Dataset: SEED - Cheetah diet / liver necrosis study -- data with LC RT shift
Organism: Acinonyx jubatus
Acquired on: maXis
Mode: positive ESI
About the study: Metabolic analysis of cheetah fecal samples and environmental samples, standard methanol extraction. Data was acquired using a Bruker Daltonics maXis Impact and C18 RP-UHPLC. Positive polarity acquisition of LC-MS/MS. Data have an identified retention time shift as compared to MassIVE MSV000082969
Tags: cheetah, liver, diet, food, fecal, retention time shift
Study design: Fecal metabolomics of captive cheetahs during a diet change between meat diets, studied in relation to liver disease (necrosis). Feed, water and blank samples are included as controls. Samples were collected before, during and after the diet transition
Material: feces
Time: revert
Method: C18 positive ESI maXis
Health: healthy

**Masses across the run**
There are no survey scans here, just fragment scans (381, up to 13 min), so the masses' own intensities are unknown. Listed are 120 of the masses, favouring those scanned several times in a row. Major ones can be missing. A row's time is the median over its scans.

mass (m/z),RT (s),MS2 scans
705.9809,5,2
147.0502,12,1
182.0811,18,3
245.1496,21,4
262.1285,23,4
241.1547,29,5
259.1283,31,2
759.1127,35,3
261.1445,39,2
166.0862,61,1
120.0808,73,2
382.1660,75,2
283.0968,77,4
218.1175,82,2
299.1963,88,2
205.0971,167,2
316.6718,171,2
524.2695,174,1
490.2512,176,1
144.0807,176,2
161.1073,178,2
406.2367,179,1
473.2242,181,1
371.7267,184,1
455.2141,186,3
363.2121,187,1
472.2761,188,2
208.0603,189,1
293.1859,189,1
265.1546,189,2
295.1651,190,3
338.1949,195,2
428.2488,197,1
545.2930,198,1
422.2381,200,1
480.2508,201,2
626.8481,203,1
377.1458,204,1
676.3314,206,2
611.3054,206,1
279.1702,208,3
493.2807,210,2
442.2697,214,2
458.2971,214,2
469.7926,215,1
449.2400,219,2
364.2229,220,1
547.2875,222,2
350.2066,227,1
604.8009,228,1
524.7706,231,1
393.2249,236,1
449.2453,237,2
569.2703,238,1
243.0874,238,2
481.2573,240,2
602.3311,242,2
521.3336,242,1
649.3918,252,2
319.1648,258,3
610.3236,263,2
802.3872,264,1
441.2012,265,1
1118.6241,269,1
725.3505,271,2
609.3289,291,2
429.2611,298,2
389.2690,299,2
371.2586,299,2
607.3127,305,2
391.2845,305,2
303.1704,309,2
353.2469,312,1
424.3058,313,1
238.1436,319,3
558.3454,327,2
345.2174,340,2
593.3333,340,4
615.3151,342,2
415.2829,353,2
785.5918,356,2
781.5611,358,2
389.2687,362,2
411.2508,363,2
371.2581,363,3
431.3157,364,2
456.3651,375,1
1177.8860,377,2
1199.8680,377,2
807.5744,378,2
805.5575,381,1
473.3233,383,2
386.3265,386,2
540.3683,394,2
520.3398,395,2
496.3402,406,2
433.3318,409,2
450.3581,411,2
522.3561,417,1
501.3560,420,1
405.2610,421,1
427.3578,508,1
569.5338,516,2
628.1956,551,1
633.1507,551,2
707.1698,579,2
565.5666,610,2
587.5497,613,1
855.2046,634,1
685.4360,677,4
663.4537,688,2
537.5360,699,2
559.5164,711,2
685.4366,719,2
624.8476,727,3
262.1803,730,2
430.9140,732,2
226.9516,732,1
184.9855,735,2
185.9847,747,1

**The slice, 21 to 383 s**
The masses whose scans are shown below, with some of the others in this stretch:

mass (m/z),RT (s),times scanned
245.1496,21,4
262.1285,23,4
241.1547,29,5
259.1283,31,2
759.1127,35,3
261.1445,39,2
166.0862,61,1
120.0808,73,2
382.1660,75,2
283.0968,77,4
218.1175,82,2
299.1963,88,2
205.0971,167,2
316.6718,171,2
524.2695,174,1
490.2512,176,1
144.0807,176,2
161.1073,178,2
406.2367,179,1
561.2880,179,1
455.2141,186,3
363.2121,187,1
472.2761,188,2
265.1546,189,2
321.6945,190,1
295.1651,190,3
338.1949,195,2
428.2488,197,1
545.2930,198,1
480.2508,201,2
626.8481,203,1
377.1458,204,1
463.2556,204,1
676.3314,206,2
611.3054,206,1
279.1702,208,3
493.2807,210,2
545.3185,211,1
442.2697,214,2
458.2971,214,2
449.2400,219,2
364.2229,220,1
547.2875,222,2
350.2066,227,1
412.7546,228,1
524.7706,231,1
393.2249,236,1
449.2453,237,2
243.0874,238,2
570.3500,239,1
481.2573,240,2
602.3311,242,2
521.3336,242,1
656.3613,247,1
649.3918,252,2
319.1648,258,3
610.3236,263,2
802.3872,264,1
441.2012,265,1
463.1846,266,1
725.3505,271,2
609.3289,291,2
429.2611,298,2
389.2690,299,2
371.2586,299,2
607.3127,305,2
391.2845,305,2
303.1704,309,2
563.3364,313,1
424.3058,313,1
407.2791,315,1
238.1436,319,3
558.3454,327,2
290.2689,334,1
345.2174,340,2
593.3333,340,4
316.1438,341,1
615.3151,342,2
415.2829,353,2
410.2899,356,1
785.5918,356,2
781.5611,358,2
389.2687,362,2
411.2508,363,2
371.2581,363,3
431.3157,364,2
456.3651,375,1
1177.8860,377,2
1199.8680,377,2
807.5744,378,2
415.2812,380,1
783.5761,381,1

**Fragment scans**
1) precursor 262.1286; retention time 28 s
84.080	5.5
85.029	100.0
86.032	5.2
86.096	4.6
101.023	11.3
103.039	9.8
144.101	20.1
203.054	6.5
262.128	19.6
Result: Level 3: CAR 4:1;O2 | C11H19NO6 | [M+H]+.
Peaks:
  262.128 precursor
  203.054 C8H11O6+ (C3H9N lost)
  144.101 C7H14NO2+ (C4H6O4 lost)
  103.039 C4H7O3+ (C7H13NO3 lost)
  101.023 C4H5O3+ (C7H15NO3 lost)
  86.096 C5H12N+ (C6H8O6 lost)
  85.029 C4H5O2+ (C7H15NO4 lost)
  84.080 C5H10N+ (C6H10O6 lost)

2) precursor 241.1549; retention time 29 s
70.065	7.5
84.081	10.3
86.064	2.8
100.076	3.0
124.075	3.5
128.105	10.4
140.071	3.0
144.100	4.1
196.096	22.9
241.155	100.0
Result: The ion is C12H21N2O3+.
Peaks:
  241.155 precursor
  196.096 C10H14NO3+ (C2H7N lost)
  140.071 C7H10NO2+ (C5H11NO lost)
  124.075 C7H10NO+ (C5H11NO2 lost)
  100.076 C5H10NO+ (C7H11NO2 lost)
  84.081 C5H10N+ (C7H11NO3 lost)
  70.065 C4H8N+ (C8H13NO3 lost)

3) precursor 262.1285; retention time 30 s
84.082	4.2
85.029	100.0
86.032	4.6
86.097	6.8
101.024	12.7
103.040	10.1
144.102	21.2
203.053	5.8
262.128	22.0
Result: Level 3: CAR 4:1;O2 | C11H19NO6 | [M+H]+.
Peaks:
  262.128 precursor
  144.102 C7H14NO2+ (C4H6O4 lost)
  103.040 C4H7O3+ (C7H13NO3 lost)
  101.024 C4H5O3+ (C7H15NO3 lost)
  86.097 C5H12N+ (C6H8O6 lost)
  85.029 C4H5O2+ (C7H15NO4 lost)

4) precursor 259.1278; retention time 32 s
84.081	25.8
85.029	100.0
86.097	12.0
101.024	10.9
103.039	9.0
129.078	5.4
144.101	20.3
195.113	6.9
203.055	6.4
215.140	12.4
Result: The ion is C11H19N2O5+.
Peaks:
  215.140 C10H19N2O3+ (CO2 lost)
  195.113 C10H15N2O2+ (CH2O2 + H2O lost)
  144.101 C7H14NO2+ (C4H5NO3 lost)
  103.039 C4H7O3+ (C7H12N2O2 lost)
  101.024 C4H5O3+ (C7H14N2O2 lost)
  86.097 C5H12N+ (C6H7NO5 lost)
  85.029 C4H5O2+ (C7H14N2O3 lost)
  84.081 C5H10N+ (C6H9NO5 lost)

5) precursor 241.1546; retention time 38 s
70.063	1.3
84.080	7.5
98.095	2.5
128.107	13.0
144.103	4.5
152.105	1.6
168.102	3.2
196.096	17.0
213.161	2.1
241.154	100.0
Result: The ion is C12H21N2O3+.
Peaks:
  241.154 precursor
  196.096 C10H14NO3+ (C2H7N lost)
  168.102 C9H14NO2+ (C3H7NO lost)
  144.103 C7H14NO2+ (C5H7NO lost)
  128.107 C7H14NO+ (C5H7NO2 lost)
  84.080 C5H10N+ (C7H11NO3 lost)

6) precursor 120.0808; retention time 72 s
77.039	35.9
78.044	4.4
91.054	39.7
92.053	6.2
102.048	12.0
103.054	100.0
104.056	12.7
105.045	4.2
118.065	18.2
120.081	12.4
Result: The ion is C8H10N+.
Peaks:
  120.081 precursor
  103.054 C8H7+ (NH3 lost)
  91.054 C7H7+ (CH3N lost)
  77.039 C6H5+ (C2H5N lost)

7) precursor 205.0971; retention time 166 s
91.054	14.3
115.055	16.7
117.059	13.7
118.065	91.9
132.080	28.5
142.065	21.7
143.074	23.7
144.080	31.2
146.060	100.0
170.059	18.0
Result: Putatively Tryptophan (C11H12N2O2, [M+H]+): NC(Cc1c[nH]c2ccccc12)C(=O)O. Belongs to Organoheterocyclic compounds > Indoles and derivatives.
Peaks:
  170.059 C11H8NO+ (H2O + NH3 lost)
  146.060 C9H8NO+ (C2H5NO lost)
  144.080 C10H10N+ (CH3NO2 lost)
  143.074 C10H9N+•
  142.065 C10H8N+ (CH5NO2 lost)
  132.080 C9H10N+ (piece *Cc1c[nH]c2ccccc12)
  118.065 C8H8N+ (piece *c1c[nH]c2ccccc12)
  115.055 C9H7+ (C2H6N2O2 lost)
  91.054 C7H7+ (C4H6N2O2 lost)

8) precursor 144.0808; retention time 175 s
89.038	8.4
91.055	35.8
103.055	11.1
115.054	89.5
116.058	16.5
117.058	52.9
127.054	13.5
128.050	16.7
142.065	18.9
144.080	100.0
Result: The ion is C10H10N+.
Peaks:
  144.080 precursor
  128.050 C9H6N+ (CH4 lost)
  127.054 C10H7+ (NH3 lost)
  117.058 C8H7N+•
  115.054 C9H7+ (CH3N lost)
  103.055 C8H7+ (C2H3N lost)
  91.055 C7H7+ (C3H3N lost)
  89.038 C7H5+ (C3H5N lost)

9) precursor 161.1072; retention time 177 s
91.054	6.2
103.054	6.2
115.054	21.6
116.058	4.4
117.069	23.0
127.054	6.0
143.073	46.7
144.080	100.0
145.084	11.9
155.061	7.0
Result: [M+H]+ of C10H12N2, probably Tryptamine, NCCc1c[nH]c2ccccc12.
Peaks:
  144.080 C10H10N+ (NH3 lost)
  143.073 C10H9N+•
  115.054 C9H7+ (CH6N2 lost)
  103.054 C8H7+ (C2H6N2 lost)
  91.054 C7H7+ (C3H6N2 lost)
Structure candidates for C10H12N2 [M+H]+, most likely first:
  Tryptamine, NCCc1c[nH]c2ccccc12, p=83%
  not listed, p=17%

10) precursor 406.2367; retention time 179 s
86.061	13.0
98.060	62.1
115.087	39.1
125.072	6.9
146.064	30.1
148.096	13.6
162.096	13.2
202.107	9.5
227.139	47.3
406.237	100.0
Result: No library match. No confident formula. Low-mass fragments fit 148.096 C6H14NO3+, 115.087 C5H11N2O+, 98.060 C5H8NO+.

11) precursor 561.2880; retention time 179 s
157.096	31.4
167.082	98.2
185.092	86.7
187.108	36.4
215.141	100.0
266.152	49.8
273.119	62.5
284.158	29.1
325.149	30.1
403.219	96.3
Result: Likely formula C23H40N6O10 ([M+H]+, ion C23H41N6O10+). Likely class: Polypeptides.
Peaks:
  403.219 C17H31N4O7+ (C6H10N2O3 lost)
  325.149 C13H25O9+
  187.108 C8H15N2O3+
  185.092 C8H13N2O3+
  167.082 C8H11N2O2+
  157.096 C7H13N2O2+

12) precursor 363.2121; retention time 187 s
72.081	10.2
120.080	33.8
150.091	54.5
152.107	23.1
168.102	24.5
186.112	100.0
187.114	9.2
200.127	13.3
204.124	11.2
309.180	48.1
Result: Likely formula C16H30N2O7 ([M+H]+, ion C16H31N2O7+).
Peaks:
  309.180 C16H25N2O4+ (3 H2O lost)
  204.124 C9H18NO4+ (C7H13NO3 lost)
  200.127 C10H18NO3+ (C6H13NO4 lost)
  186.112 C9H16NO3+ (C7H15NO4 lost)
  168.102 C9H14NO2+ (C7H17NO5 lost)
  152.107 C9H14NO+
  150.091 C9H12NO+
  120.080 C8H10N+
  72.081 C4H10N+

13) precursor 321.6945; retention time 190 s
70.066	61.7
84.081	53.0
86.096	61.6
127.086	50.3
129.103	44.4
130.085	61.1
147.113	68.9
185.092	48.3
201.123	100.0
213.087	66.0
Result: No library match. No confident formula. Low-mass fragments fit 84.081 C5H10N+, 70.066 C4H8N+. Often a marker: 84.081 (lysine or pipecolate immonium), 70.066 (proline immonium); isomers are possible.

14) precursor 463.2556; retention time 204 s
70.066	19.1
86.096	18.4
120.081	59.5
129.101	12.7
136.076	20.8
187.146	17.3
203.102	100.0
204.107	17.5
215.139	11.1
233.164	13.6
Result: Best ion formula, uncertain: C23H35N4O6+.
Peaks:
  215.139 C10H19N2O3+
  203.102 C8H15N2O4+
  136.076 C8H10NO+
  129.101 C6H13N2O+
  120.081 C8H10N+
  86.096 C5H12N+
  70.066 C4H8N+

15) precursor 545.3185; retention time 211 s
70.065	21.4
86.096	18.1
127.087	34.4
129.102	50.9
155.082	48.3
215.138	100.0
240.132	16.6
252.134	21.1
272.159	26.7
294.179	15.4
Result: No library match. No confident formula. Low-mass fragments fit 155.082 C7H11N2O2+, 127.087 C6H11N2O+, 86.096 C5H12N+, 70.065 C4H8N+. Often a marker: 86.096 (leucine or isoleucine immonium), 70.065 (proline immonium); isomers are possible.

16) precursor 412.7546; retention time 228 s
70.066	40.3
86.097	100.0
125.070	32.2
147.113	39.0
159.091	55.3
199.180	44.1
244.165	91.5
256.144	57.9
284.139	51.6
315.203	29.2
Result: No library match. No confident formula. Low-mass fragments fit 159.091 C10H11N2+, 147.113 C6H15N2O2+, 86.097 C5H12N+. Often a marker: 159.091 (tryptophan immonium), 86.097 (leucine or isoleucine immonium); isomers are possible.

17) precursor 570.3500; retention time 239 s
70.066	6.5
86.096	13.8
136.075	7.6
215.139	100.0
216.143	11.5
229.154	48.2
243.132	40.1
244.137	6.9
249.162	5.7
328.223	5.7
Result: Likely formula C27H47N5O8 ([M+H]+, ion C27H48N5O8+).
Peaks:
  328.223 C16H30N3O4+
  243.132 C9H17N5O3+•
  229.154 C11H21N2O3+
  215.139 C10H19N2O3+
  136.075 C8H10NO+
  86.096 C5H12N+

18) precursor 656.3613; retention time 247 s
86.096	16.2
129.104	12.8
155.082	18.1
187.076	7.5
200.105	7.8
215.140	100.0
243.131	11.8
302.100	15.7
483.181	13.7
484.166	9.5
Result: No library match. No confident formula. Low-mass fragments fit 86.096 C5H12N+. Often a marker: 86.096 (leucine or isoleucine immonium); isomers are possible.

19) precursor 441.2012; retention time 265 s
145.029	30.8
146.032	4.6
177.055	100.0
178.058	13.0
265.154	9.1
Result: [M+H]+ of C24H28N2O6: Diferuloyl putrescine, COc1cc(C=CC(=O)NCCCCNC(=O)C=Cc2ccc(O)c(OC)c2)ccc1O.
Peaks:
  265.154 C14H21N2O3+ (piece *NCCCCNC(=O)C=Cc1ccc(O)c(OC)c1)
  177.055 C10H9O3+ feruloyl acylium
  145.029 C9H5O2+
Structure candidates for C24H28N2O6 [M+H]+, most likely first:
  Diferuloyl putrescine, COc1cc(C=CC(=O)NCCCCNC(=O)C=Cc2ccc(O)c(OC)c2)ccc1O, p=93%
  not listed, p=7%

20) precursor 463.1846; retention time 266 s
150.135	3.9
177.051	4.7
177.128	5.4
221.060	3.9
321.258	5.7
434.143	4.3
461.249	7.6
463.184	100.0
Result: Appears at about the same time as scan 19, and together they fit one molecule, C24H28N2O6, as [M+H]+ there and [M+Na]+ here. So this ion is probably C24H28N2NaO6+.

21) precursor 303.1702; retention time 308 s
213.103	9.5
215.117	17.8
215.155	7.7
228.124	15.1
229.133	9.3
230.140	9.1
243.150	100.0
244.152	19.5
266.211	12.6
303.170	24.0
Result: [M+H]+ of C17H22N2O3; a weak lead is CCC1=C(C)C(=O)NC1=Cc1[nH]c(C)c(CCC(=O)O)c1C or something close to it. Likely class: Tetrapyrroles and derivatives. This scan alone may not settle the call.
Peaks:
  303.170 precursor
  243.150 C15H19N2O+ (C2H4O2 lost)
  229.133 C14H17N2O+ (C3H6O2 lost)
  215.155 C14H19N2+ (C3H4O3 lost)
  215.117 C13H15N2O+ (C4H8O2 lost)
Structure candidates for C17H22N2O3 [M+H]+, most likely first:
  CCC1=C(C)C(=O)NC1=Cc1[nH]c(C)c(CCC(=O)O)c1C, p=26%
  CCC1=C(CC)C(=Cc2[nH]cc(CCC(=O)O)c2C)NC1=O, p=4%
  CCC1=C(C)C(=O)NC1=Cc1cc(C)c(CCCC(=O)O)[nH]1, p=4%
  not listed, p=66%

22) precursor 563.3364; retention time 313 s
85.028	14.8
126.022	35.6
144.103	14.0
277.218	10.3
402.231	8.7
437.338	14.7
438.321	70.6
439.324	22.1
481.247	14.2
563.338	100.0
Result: Likely formula C27H50N2O8S ([M+H]+, ion C27H51N2O8S+).
Peaks:
  563.338 precursor
  438.321 C25H44NO5+ (C2H7NO3S lost)
  437.338 C25H45N2O4+ (C2H6O4S lost)
  402.231 C20H36NO5S+ (C7H15NO3 lost)
  126.022 C2H8NO3S+
  85.028 C4H5O2+
Structure candidates for C27H50N2O8S [M+H]+, most likely first:
  C[N+](C)(C)CC(CC(=O)[O-])OC(=O)CCCCCCCC=CCCCCCCCC(=O)NCCS(=O)(=O)O (in silico), p=22%
  not listed, p=78%

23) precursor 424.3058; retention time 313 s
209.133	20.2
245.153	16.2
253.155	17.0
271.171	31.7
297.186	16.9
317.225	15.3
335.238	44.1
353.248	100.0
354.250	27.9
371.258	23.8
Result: Tentatively 7-Ketodeoxycholic acid, CC(CCC(=O)O)C1CCC2C3C(=O)CC4CC(O)CCC4(C)C3CC(O)C12C (C24H38O5, [M+NH4]+). Likely class: Steroids and steroid derivatives.
Peaks:
  371.258 C24H35O3+ (2 H2O + NH3 lost)
  353.248 C24H33O2+
  335.238 C24H31O+
  209.133 C16H17+
Structure candidates for C24H38O5 [M+NH4]+, most likely first:
  7-Ketodeoxycholic acid, CC(CCC(=O)O)C1CCC2C3C(=O)CC4CC(O)CCC4(C)C3CC(O)C12C, p=65%
  not listed, p=35%

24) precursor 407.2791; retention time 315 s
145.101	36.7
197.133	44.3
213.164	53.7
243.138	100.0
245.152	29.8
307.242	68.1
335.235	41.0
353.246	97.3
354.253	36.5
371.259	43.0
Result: Elutes with scan 23, and the two masses fit one molecule, C24H38O5, as [M+NH4]+ there and [M+H]+ here. From this scan alone: [M+H]+ of C24H38O5, probably 3-alpha-7-beta-12-keto, CC(CCC(=O)O)C1CCC2C3C(O)CC4CC(O)CCC4(C)C3CC(=O)C12C.

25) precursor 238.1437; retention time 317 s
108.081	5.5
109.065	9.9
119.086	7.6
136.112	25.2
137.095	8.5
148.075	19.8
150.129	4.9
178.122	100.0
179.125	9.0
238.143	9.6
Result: Likely formula C13H19NO3 ([M+H]+, ion C13H20NO3+).
Peaks:
  238.143 precursor
  178.122 C11H16NO+ (C2H4O2 lost)
  148.075 C9H10NO+ (C4H10O2 lost)
  137.095 C9H13O+ (C4H7NO2 lost)
  136.112 C9H14N+ (C4H6O3 lost)
  119.086 C9H11+ (C4H9NO3 lost)
  109.065 C7H9O+ (C6H11NO2 lost)
  108.081 C7H10N+ (C6H10O3 lost)

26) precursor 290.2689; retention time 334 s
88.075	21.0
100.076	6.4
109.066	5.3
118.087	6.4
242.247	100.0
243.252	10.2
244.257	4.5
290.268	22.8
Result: Best ion formula, uncertain: C16H36NO3+.
Peaks:
  290.268 precursor
  242.247 C15H32NO+ (CH4O2 lost)
  118.087 C5H12NO2+ (C11H24O lost)
  100.076 C5H10NO+
  88.075 C4H10NO+
Structure candidates for C16H36NO3 [M]+, most likely first:
  dodecyl-hydroxy-bis(2-hydroxyethyl)azanium, CCCCCCCCCCCC[N+](O)(CCO)CCO, p=43%
  not listed, p=57%

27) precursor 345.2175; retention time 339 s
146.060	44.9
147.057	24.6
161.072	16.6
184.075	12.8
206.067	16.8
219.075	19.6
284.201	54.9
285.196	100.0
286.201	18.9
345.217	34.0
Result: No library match. Formula candidates: C20H29N2O3+ 0.90. If right, neutral C20H28N2O3, [M+H]+. Under C20H29N2O3+: fragment formulas: 285.196 C18H25N2O+, 284.201 C19H26NO+, 184.075 C12H10NO+, 161.072 C9H9N2O+, 146.060 C9H8NO+. Losses from the precursor: C2H4O2 to 285.196.

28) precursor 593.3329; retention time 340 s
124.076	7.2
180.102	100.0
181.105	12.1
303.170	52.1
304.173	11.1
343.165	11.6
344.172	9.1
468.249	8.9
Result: Tentatively Urobilinogen, CCC1=C(C)C(Cc2[nH]c(Cc3[nH]c(CC4NC(=O)C(C)=C4CC)c(C)c3CCC(=O)O)c(CCC(=O)O)c2C)NC1=O (C33H44N4O6, [M+H]+). Likely class: Tetrapyrroles and derivatives.
Peaks:
  468.249 C26H34N3O5+ (C7H11NO lost)
  343.165 C19H23N2O4+
  303.170 C17H23N2O3+
  180.102 C10H14NO2+
  124.076 C7H10NO+
Structure candidates for C33H44N4O6 [M+H]+, most likely first:
  Urobilinogen, CCC1=C(C)C(Cc2[nH]c(Cc3[nH]c(CC4NC(=O)C(C)=C4CC)c(C)c3CCC(=O)O)c(CCC(=O)O)c2C)NC1=O, p=69%
  CCC1=C(C)C(Cc2[nH]c(Cc3[nH]c(CC4NC(=O)C(CC)=C4C)c(C)c3CCC(=O)O)c(CCC(=O)O)c2C)NC1=O, p=6%
  not listed, p=25%

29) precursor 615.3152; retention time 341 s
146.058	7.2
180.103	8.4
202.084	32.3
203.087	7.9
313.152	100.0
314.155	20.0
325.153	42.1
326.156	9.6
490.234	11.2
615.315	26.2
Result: Appears at about the same time as scan 28, and together they fit one molecule, C33H44N4O6, as [M+H]+ there and [M+Na]+ here. [M+Na]+ of C33H44N4O6, probably Urobilinogen, CCC1=C(C)C(Cc2[nH]c(Cc3[nH]c(CC4NC(=O)C(C)=C4CC)c(C)c3CCC(=O)O)c(CCC(=O)O)c2C)NC1=O. Likely class: Tetrapyrroles and derivatives.
Peaks:
  615.315 precursor
  313.152 C16H22N2NaO3+
  202.084 C10H13NNaO2+
  180.103 C10H14NO2+
  146.058 C7H9NNaO+
Structure candidates for C33H44N4O6 [M+Na]+, most likely first:
  Urobilinogen, CCC1=C(C)C(Cc2[nH]c(Cc3[nH]c(CC4NC(=O)C(C)=C4CC)c(C)c3CCC(=O)O)c(CCC(=O)O)c2C)NC1=O, p=71%
  CCC1=C(C)C(Cc2[nH]c(Cc3[nH]c(CC4NC(=O)C(CC)=C4C)c(C)c3CCC(=O)O)c(CCC(=O)O)c2C)NC1=O, p=8%
  not listed, p=21%

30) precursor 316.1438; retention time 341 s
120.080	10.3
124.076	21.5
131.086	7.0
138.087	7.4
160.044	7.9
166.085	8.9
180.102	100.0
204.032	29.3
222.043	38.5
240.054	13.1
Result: Reads as calcium adduct ion (CaC13H26NO5+).

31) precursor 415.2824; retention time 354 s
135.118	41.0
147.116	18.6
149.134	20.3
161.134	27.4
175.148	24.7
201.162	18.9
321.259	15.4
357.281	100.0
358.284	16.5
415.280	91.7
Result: The ion is C24H40NaO4+. This scan alone may not settle the call.

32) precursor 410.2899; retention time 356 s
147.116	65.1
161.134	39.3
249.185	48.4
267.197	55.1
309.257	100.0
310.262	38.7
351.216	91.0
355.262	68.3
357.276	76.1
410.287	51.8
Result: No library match. No confident formula. Losses from the precursor: C3H9N to 351.216.

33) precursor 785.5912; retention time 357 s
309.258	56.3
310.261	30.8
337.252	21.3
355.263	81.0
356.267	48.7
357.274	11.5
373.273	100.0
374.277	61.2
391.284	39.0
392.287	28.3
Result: Best ion formula, uncertain: C48H81O8+.
Peaks:
  391.284 C24H39O4+
  373.273 C24H37O3+
  355.263 C24H35O2+
  337.252 C24H33O+
  309.258 C23H33+

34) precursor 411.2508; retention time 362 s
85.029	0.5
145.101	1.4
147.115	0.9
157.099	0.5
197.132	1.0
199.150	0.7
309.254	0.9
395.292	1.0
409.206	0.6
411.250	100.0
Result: Likely formula C24H36O4 ([M+Na]+, ion C24H36NaO4+). Likely class: Steroids and steroid derivatives. This scan alone may not settle the call.
Peaks:
  411.250 precursor
  197.132 C15H17+
  145.101 C11H13+
  85.029 C4H5O2+
Structure candidates for C24H36O4 [M+Na]+, most likely first:
  3,12-Diketocholanic acid, CC(CCC(=O)O)C1CCC2C3CCC4CC(=O)CCC4(C)C3CC(=O)C12C, p=48%
  CC(C=CC(=O)O)C1CCC2C3C(=O)CC4CC(O)CCC4(C)C3CCC12C, p=5%
  not listed, p=47%

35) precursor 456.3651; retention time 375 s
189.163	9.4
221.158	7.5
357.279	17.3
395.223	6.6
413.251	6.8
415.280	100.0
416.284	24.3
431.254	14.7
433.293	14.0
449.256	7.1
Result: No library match. No confident formula.

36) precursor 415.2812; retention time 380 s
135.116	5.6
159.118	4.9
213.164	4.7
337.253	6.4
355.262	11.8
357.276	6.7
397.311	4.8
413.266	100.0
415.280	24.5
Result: The ion is C24H40NaO4+. Possibly formed in the source.

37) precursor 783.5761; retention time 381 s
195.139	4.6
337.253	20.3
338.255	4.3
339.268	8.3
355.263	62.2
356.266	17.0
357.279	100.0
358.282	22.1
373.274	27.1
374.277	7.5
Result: [M+H]+ of C48H78O8; a weak lead is CC(CCC(=O)O)C1CCC2C3C(O)CC4CC(OC(=O)CCC(C)C5CCC6C7C(O)CC8CC(O)CCC8(C)C7CC(O)C56C)CCC4(C)C3CCC12C or something close to it.
Peaks:
  373.274 C24H37O3+
  357.279 C24H37O2+
  355.263 C24H35O2+
  339.268 C24H35O+
  337.253 C24H33O+
  195.139 C12H19O2+
Structure candidates for C48H78O8 [M+H]+, most likely first:
  CC(CCC(=O)O)C1CCC2C3C(O)CC4CC(OC(=O)CCC(C)C5CCC6C7C(O)CC8CC(O)CCC8(C)C7CC(O)C56C)CCC4(C)C3CCC12C, p=38%
  CC(CCC(=O)OC1CCC2(C)C(C1)CC(O)C1C2CC(O)C2(C)C(C(C)CCC(=O)O)CCC12)C1CCC2C3CCC4CC(O)CCC4(C)C3CC(O)C12C, p=10%
  CC(CCC(=O)OC1CCC2(C)C(C1)CC(O)C1C2CC(O)C2(C)C(C(C)CCC(=O)O)CCC12)C1CCC2C3C(O)CC4CC(O)CCC4(C)C3CCC12C, p=7%
  not listed, p=45%

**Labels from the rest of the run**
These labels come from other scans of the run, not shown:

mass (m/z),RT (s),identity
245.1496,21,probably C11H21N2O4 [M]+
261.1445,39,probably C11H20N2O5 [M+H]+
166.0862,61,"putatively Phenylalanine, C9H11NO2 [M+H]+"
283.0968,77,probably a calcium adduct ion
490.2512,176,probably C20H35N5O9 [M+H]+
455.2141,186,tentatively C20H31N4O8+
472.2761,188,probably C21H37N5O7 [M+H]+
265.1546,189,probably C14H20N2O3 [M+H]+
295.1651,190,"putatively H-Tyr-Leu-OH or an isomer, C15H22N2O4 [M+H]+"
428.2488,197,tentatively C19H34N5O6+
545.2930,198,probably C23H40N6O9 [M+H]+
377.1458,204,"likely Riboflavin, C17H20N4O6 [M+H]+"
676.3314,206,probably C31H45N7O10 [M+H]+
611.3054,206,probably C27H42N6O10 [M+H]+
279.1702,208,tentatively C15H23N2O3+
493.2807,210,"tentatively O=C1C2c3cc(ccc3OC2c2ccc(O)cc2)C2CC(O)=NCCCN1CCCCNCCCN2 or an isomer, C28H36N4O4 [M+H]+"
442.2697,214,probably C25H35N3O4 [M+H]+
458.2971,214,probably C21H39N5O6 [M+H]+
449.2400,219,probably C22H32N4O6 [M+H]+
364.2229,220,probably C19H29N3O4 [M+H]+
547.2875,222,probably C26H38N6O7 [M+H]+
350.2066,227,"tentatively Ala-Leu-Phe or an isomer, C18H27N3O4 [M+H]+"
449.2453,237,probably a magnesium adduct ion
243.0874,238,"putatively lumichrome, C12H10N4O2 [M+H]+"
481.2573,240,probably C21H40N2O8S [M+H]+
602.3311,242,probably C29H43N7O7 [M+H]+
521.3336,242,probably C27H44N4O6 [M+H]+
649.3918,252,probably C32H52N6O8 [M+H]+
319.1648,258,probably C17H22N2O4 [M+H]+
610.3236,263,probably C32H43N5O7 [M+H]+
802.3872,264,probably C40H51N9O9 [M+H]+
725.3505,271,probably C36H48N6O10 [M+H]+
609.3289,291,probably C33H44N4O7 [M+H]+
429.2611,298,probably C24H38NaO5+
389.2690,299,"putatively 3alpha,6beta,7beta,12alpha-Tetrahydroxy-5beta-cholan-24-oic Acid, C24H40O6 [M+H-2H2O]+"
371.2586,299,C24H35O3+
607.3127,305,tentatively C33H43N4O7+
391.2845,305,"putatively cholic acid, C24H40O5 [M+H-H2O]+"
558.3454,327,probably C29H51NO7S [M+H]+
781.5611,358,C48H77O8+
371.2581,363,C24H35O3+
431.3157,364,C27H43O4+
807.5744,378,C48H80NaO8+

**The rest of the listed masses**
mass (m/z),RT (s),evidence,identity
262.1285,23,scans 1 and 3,"CAR 4:1;O2, C11H19NO6 [M+H]+"
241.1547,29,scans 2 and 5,C12H21N2O3+
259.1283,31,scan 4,C11H19N2O5+
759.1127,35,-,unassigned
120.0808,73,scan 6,C8H10N+
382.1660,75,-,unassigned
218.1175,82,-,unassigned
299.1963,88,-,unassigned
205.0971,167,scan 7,"putatively Tryptophan, C11H12N2O2 [M+H]+"
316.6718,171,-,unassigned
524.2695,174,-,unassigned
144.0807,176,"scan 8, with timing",probably [M+H-NH3]+ of the molecule that gives 161.1073 (likely Tryptamine)
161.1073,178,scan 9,"likely Tryptamine, C10H12N2 [M+H]+"
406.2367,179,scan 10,unassigned
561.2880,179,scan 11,probably C23H40N6O10 [M+H]+
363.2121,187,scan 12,probably C16H30N2O7 [M+H]+
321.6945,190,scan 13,unassigned
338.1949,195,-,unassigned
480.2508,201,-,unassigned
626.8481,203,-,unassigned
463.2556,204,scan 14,tentatively C23H35N4O6+
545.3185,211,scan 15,unassigned
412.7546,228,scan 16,unassigned
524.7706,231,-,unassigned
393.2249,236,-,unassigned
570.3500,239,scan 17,probably C27H47N5O8 [M+H]+
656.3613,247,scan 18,unassigned
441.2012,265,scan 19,"Diferuloyl putrescine, C24H28N2O6 [M+H]+"
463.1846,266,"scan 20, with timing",probably [M+Na]+ of the molecule that gives 441.2012 (Diferuloyl putrescine)
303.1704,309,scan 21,"tentatively CCC1=C(C)C(=O)NC1=Cc1[nH]c(C)c(CCC(=O)O)c1C or an isomer, C17H22N2O3 [M+H]+"
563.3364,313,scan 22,probably C27H50N2O8S [M+H]+
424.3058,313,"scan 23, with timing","tentatively 7-Ketodeoxycholic acid, C24H38O5 [M+NH4]+, though it may just be [M+NH4]+ of the molecule that gives 407.2791 (likely 3-alpha-7-beta-12-keto)"
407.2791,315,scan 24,"likely 3-alpha-7-beta-12-keto, C24H38O5 [M+H]+"
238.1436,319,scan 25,probably C13H19NO3 [M+H]+
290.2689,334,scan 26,tentatively C16H36NO3+
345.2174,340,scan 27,unassigned
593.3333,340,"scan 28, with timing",probably [M+H]+ of the molecule that gives 615.3151 (likely Urobilinogen)
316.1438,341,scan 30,probably a calcium adduct ion
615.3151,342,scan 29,"likely Urobilinogen, C33H44N4O6 [M+Na]+"
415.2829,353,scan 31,probably C24H40NaO4+
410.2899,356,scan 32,unassigned
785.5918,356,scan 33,tentatively C48H81O8+
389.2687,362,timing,probably [M+H]+ of the molecule that gives 411.2508 (C24H36O4)
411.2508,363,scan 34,probably C24H36O4 [M+Na]+
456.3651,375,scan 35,unassigned
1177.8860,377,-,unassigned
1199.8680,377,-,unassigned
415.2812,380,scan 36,probably C24H40NaO4+
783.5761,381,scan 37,"tentatively CC(CCC(=O)O)C1CCC2C3C(O)CC4CC(OC(=O)CCC(C)C5CCC6C7C(O)CC8CC(O)CCC8(C)C7CC(O)C56C)CCC4(C)C3CCC12C or an isomer, C48H78O8 [M+H]+"

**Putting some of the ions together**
- At 178 s, 2 masses probably come from one molecule, likely Tryptamine (C10H12N2): 161.1073 [M+H]+ and 144.0807 [M+H-NH3]+.
- At 265 s, 2 masses probably come from one molecule, Diferuloyl putrescine (C24H28N2O6): 441.2012 [M+H]+ and 463.1846 [M+Na]+.
- At 342 s, 2 masses probably come from one molecule, likely Urobilinogen (C33H44N4O6): 615.3151 [M+Na]+ and 593.3333 [M+H]+.
- At 363 s, 2 masses probably come from one molecule, C24H36O4: 411.2508 [M+Na]+ and 389.2687 [M+H]+.